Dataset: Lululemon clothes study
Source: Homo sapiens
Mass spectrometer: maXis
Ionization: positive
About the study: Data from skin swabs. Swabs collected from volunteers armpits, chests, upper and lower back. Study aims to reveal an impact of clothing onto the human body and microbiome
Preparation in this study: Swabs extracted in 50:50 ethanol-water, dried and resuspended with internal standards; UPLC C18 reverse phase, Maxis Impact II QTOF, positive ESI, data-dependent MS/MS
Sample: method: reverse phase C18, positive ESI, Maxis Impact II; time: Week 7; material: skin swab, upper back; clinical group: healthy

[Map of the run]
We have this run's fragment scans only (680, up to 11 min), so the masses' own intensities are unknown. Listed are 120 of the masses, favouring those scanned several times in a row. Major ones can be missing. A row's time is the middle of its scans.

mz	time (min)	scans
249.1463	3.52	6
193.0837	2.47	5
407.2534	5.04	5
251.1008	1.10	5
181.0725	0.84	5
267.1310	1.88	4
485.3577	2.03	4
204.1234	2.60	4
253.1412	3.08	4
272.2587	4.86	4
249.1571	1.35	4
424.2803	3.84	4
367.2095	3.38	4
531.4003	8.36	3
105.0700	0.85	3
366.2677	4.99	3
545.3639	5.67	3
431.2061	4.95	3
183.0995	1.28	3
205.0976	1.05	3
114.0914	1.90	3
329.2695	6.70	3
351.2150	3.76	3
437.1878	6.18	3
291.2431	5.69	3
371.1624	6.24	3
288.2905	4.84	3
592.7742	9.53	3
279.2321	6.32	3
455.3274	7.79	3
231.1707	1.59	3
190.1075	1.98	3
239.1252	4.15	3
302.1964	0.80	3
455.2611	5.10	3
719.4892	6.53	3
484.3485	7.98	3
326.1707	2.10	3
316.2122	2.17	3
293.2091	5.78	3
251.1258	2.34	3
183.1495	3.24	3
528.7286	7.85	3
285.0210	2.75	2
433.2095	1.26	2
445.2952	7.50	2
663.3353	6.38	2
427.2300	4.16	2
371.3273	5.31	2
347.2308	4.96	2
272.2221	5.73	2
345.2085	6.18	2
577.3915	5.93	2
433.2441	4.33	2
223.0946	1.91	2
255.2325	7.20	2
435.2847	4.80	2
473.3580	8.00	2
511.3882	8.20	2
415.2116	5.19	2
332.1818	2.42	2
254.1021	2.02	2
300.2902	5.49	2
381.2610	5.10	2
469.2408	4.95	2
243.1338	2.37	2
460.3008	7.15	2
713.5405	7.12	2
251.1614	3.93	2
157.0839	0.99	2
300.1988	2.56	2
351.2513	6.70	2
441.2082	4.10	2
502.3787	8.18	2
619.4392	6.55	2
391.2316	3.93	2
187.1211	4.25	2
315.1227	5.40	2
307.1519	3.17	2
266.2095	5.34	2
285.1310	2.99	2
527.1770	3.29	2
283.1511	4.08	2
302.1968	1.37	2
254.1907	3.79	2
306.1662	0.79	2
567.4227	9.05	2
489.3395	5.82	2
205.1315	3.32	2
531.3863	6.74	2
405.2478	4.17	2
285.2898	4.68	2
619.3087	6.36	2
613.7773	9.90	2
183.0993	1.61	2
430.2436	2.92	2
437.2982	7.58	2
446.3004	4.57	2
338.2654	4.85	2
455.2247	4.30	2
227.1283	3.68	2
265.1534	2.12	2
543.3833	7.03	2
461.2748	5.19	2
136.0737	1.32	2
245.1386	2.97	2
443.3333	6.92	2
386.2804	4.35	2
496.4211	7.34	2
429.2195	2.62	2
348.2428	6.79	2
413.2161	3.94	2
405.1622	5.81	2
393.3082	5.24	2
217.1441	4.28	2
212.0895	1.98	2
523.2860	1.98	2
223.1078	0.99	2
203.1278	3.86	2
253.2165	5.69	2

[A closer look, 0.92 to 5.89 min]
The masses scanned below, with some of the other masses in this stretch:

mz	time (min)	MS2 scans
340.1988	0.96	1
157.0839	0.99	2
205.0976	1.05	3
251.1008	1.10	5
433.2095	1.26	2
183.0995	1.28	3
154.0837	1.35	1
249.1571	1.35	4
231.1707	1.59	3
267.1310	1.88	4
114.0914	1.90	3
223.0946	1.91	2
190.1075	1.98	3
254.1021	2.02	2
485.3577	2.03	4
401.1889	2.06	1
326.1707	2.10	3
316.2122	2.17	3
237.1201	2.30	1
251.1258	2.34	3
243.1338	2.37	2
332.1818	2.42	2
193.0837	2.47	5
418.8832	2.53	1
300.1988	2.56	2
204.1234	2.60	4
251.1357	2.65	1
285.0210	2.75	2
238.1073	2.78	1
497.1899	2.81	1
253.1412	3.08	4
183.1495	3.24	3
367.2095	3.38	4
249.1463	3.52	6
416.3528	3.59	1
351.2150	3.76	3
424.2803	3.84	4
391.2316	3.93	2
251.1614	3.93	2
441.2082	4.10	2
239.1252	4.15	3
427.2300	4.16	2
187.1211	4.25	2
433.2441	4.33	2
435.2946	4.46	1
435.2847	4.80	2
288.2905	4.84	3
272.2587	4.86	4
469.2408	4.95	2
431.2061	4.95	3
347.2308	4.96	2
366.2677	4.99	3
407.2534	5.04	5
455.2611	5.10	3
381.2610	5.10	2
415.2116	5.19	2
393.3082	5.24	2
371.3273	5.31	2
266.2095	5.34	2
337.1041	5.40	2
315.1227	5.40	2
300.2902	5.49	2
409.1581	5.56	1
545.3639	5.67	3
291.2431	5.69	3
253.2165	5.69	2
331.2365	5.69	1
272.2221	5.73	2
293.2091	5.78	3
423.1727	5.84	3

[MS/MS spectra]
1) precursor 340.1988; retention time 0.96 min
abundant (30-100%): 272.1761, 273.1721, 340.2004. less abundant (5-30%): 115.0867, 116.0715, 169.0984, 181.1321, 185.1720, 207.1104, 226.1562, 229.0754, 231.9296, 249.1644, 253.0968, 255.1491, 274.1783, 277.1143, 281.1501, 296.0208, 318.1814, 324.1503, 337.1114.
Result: By mass alone: 116.0715 C5H10NO2+, 115.0867 C5H11N2O+.

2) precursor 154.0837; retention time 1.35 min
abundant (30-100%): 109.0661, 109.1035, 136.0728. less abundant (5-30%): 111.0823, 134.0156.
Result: Tentative composition C6H13NNaO2+. This ion alone may not settle the call.

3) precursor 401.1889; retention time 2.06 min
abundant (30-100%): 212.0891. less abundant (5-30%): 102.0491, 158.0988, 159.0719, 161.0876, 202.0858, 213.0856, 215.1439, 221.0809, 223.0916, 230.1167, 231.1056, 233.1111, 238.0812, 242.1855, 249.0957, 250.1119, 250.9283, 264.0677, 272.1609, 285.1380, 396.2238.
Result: Candidate ion formulas, none certain: C22H29N2O3S+ 0.19.

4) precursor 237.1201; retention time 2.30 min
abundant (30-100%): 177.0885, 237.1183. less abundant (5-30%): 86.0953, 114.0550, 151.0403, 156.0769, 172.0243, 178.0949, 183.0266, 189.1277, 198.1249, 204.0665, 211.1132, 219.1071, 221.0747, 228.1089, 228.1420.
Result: Candidate ion formulas, none certain: C7H17N4O5+ 0.09. By mass alone: 86.0953 C5H12N+. Possible markers: 86.0953 (leucine or isoleucine immonium).

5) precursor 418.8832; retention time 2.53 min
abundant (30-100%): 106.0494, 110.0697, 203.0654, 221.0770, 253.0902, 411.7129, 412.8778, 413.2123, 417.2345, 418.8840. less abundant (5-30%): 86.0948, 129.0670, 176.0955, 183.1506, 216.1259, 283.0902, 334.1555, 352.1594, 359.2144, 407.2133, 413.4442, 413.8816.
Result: By mass alone: 106.0494 C3H8NO3+, 86.0948 C5H12N+. Possible markers: 86.0948 (leucine or isoleucine immonium).

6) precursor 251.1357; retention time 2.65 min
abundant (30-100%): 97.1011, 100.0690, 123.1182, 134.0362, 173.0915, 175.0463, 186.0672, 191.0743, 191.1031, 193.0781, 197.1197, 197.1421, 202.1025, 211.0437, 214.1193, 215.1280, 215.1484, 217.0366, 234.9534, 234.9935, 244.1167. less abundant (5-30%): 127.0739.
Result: By mass alone: 123.1182 C9H15+, 97.1011 C7H13+.

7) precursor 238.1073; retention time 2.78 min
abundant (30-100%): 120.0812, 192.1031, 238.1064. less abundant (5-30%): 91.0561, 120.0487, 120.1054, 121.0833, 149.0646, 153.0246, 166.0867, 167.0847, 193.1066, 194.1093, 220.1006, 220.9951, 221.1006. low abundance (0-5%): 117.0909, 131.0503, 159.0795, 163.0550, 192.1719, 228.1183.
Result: Tentatively N-lactoyl-phenylalanine, CC(O)C(=O)NC(Cc1ccccc1)C(=O)O (C12H15NO4, [M+H]+). This scan alone may not settle the call. Confidence 0.58.
Possible structures for C12H15NO4 [M+H]+ (probability):
- N-lactoyl-phenylalanine, CC(O)C(=O)NC(Cc1ccccc1)C(=O)O, p=58%
- something else, p=42%

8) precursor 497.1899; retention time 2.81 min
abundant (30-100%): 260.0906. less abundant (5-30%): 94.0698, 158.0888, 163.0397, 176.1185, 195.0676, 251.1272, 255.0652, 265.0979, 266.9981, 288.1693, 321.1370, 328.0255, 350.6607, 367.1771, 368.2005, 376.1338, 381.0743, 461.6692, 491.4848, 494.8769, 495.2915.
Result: Comes out with scan 7, and together they fit one molecule, C12H15NO4, as [M+H]+ there and [2M+Na]+ here. Tentatively N-lactoyl-phenylalanine, CC(O)C(=O)NC(Cc1ccccc1)C(=O)O (C12H15NO4, [2M+Na]+). This ion alone may not settle the call. Confidence 0.57.

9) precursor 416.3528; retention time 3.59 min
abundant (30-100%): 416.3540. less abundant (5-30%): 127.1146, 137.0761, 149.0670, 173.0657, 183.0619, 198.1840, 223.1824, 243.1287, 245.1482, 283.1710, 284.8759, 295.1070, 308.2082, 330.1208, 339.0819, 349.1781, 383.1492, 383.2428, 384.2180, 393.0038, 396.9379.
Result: Tentative composition C27H46NO2+. Much of the strong signal is not assigned to this ion.

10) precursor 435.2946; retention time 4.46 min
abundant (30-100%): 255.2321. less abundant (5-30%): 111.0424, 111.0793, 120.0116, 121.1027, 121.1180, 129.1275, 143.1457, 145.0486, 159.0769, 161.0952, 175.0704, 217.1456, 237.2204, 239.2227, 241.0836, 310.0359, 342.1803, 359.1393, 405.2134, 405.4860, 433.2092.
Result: Precursor loses C6H12O6 to 255.2321. By mass alone: 121.1027 C9H13+.

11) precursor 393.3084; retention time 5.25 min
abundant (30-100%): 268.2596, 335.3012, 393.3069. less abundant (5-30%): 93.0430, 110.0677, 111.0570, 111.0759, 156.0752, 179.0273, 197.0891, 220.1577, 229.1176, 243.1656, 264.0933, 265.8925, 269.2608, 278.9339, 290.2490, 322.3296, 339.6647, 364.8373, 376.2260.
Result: Tentative composition C21H42N2NaO3+. This scan alone may not settle the call.

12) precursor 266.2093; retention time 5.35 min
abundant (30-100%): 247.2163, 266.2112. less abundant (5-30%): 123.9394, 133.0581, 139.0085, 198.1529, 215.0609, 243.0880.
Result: The ion is C14H29NNaO2+. This ion alone may not settle the call. Much of the strong signal is not assigned to this ion.

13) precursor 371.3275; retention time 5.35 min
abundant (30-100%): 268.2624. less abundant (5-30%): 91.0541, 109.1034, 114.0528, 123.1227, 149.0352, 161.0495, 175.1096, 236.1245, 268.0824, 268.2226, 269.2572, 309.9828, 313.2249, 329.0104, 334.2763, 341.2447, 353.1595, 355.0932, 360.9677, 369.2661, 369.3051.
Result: The ion is C21H43N2O3+. This scan alone may not settle the call. Much of the strong signal is not assigned to this ion.

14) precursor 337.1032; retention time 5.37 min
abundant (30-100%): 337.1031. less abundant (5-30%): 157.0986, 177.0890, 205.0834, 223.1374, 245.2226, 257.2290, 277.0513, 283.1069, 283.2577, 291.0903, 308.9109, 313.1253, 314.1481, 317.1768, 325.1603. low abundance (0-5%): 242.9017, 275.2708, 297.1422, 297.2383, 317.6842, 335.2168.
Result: Tentative composition C18H18NaO5+. This ion alone may not settle the call.

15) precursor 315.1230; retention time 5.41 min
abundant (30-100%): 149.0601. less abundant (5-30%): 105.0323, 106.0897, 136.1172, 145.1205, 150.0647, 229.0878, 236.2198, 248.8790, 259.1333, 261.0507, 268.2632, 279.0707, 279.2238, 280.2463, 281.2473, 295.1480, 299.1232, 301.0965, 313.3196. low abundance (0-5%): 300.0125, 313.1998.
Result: Tentatively Diethylene glycol dibenzoate, O=C(OCCOCCOC(=O)c1ccccc1)c1ccccc1 (C18H18O5, [M+H]+). Confidence 0.70.
Possible structures for C18H18O5 [M+H]+ (probability):
- Diethylene glycol dibenzoate, O=C(OCCOCCOC(=O)c1ccccc1)c1ccccc1, p=70%
- something else, p=30%

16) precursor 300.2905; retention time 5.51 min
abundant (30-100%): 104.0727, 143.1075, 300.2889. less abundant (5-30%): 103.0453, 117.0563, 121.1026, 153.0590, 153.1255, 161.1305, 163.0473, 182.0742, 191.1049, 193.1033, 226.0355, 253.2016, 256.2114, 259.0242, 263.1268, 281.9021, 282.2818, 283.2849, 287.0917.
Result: Fragments: 282.2818 C18H36NO+, 143.1075 C8H15O2+, 121.1026 C9H13+. Ion C18H38NO2+, likely [M+H]+ of C18H37NO2; structure open. Much of the strong signal is not assigned to this ion.

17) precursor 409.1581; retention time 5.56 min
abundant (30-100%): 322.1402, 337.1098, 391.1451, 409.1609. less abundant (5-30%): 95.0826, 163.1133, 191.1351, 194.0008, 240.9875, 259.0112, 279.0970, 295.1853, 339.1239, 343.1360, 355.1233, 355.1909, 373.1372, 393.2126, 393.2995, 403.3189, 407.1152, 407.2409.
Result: Precursor loses H2O to 391.1451, 2 H2O to 373.1372.

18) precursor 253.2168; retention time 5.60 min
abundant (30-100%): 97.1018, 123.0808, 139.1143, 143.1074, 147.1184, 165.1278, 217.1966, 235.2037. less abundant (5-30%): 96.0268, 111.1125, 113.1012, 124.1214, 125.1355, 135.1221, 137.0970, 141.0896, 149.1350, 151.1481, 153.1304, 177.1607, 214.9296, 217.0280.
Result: Tentative composition C16H29O2+. Much of the strong signal is not assigned to this ion.

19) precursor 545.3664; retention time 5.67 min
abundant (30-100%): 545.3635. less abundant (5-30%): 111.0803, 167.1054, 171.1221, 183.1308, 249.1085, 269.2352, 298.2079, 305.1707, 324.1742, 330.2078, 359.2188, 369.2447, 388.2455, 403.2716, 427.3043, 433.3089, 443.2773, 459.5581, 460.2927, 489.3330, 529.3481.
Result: Tentative composition C27H54NaO9+. This ion alone may not settle the call.

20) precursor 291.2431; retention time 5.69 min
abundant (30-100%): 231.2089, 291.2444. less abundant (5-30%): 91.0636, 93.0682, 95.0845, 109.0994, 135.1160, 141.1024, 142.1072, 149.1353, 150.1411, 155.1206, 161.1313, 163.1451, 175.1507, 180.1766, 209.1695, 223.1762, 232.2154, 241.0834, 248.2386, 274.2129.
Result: Ion C18H31N2O+, likely [M+H]+ of C18H30N2O; structure open. This scan alone may not settle the call. Confidence 0.74.

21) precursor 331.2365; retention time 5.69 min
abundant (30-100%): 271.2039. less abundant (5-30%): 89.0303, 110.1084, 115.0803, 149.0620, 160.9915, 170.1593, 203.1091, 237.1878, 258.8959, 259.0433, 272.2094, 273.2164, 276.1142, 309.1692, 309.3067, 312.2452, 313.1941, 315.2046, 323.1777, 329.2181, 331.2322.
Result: Candidate ion formulas, none certain: C20H31N2O2+ 0.10.

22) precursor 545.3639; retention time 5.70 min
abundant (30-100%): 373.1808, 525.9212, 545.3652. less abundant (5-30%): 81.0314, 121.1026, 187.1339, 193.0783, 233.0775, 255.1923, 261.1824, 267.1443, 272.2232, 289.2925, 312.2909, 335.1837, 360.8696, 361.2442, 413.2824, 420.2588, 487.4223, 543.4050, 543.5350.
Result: Tentative composition C27H54NaO9+. This ion alone may not settle the call. Much of the strong signal is not assigned to this ion.

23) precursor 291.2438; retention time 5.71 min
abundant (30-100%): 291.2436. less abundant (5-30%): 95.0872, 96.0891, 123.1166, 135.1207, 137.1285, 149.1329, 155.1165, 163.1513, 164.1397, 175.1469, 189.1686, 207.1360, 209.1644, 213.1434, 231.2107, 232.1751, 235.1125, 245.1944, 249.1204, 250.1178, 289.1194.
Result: The ion is C18H31N2O+. This scan alone may not settle the call.

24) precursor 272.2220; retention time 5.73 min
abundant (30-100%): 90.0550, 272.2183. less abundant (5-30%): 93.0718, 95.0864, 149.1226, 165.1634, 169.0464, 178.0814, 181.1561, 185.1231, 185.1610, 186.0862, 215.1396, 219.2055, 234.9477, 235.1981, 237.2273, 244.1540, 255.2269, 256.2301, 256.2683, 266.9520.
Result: Candidate ion formulas, none certain: C15H30NO3+ 0.22. By mass alone: 95.0864 C7H11+, 90.0550 C3H8NO2+.

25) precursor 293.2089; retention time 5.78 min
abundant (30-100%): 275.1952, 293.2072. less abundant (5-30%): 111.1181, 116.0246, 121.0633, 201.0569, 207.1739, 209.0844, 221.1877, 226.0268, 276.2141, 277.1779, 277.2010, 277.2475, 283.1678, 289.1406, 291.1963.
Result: Candidate ion formulas, none certain: C16H30NaO3+ 0.13. By mass alone: 111.1181 C8H15+.

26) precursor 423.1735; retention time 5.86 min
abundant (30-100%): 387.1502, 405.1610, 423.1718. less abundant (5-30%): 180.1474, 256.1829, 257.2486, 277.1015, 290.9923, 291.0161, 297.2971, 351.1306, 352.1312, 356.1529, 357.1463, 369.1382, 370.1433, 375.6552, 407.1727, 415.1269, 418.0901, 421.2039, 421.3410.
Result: Precursor loses H2O to 405.1610, 2 H2O to 387.1502.

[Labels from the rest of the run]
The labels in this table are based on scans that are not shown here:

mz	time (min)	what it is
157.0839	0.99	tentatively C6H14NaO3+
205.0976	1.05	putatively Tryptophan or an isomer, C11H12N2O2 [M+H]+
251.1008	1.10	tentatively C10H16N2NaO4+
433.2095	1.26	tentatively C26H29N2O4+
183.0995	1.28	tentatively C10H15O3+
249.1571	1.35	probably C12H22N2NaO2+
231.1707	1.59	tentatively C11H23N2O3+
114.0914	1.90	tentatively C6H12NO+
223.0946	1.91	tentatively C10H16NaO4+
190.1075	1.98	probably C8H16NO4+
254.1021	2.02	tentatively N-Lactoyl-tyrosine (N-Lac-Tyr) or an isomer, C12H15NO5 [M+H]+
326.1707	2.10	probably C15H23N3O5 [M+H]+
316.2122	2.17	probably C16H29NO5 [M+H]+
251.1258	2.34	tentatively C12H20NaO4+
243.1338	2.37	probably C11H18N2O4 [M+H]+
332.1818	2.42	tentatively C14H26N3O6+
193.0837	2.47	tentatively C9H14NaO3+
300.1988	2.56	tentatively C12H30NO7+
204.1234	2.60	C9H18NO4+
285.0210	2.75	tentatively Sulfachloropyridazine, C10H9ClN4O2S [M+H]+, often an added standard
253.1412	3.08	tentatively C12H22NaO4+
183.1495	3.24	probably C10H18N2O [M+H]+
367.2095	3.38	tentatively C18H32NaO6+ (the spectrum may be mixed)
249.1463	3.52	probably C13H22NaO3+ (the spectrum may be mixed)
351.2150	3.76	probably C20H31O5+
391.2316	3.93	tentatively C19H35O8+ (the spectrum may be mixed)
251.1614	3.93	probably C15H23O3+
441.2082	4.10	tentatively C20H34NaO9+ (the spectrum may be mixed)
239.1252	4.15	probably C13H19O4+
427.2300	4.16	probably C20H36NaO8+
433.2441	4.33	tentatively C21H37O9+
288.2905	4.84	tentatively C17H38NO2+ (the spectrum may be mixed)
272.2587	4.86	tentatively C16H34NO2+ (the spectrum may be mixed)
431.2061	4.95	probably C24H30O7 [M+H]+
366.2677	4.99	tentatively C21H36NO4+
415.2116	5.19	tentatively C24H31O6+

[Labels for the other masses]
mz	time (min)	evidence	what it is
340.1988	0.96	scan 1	unknown
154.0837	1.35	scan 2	tentatively C6H13NNaO2+
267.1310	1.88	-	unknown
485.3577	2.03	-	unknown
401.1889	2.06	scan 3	unknown
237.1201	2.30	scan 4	unknown
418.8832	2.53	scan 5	unknown
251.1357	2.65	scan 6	unknown
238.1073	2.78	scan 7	tentatively N-lactoyl-phenylalanine, C12H15NO4 [M+H]+
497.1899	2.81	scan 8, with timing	probably [2M+Na]+ of the molecule that gives 238.1073 (tentatively N-lactoyl-phenylalanine)
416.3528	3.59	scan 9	tentatively C27H46NO2+ (the spectrum may be mixed)
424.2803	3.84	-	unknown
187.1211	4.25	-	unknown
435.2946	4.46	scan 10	unknown
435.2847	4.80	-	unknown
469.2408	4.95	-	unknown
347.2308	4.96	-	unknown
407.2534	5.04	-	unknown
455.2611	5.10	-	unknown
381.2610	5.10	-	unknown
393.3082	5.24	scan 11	tentatively C21H42N2NaO3+
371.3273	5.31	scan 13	probably C21H43N2O3+ (the spectrum may be mixed)
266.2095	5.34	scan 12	probably C14H29NNaO2+ (the spectrum may be mixed)
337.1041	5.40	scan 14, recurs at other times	tentatively C18H18NaO5+ (perhaps background, or a peak's tail)
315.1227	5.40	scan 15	tentatively Diethylene glycol dibenzoate, C18H18O5 [M+H]+, usually a lab contaminant
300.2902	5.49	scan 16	probably C18H37NO2 [M+H]+ (the spectrum may be mixed)
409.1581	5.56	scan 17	unknown
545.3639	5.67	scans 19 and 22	tentatively C27H54NaO9+
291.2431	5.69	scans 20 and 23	probably C18H30N2O [M+H]+
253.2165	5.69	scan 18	tentatively C16H29O2+ (the spectrum may be mixed)
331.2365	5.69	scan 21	unknown
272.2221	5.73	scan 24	unknown
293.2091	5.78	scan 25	unknown
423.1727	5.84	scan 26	unknown

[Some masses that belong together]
- At 2.78 min, 2 masses probably come from one molecule, tentatively N-lactoyl-phenylalanine (C12H15NO4): 238.1073 [M+H]+ and 497.1899 [2M+Na]+.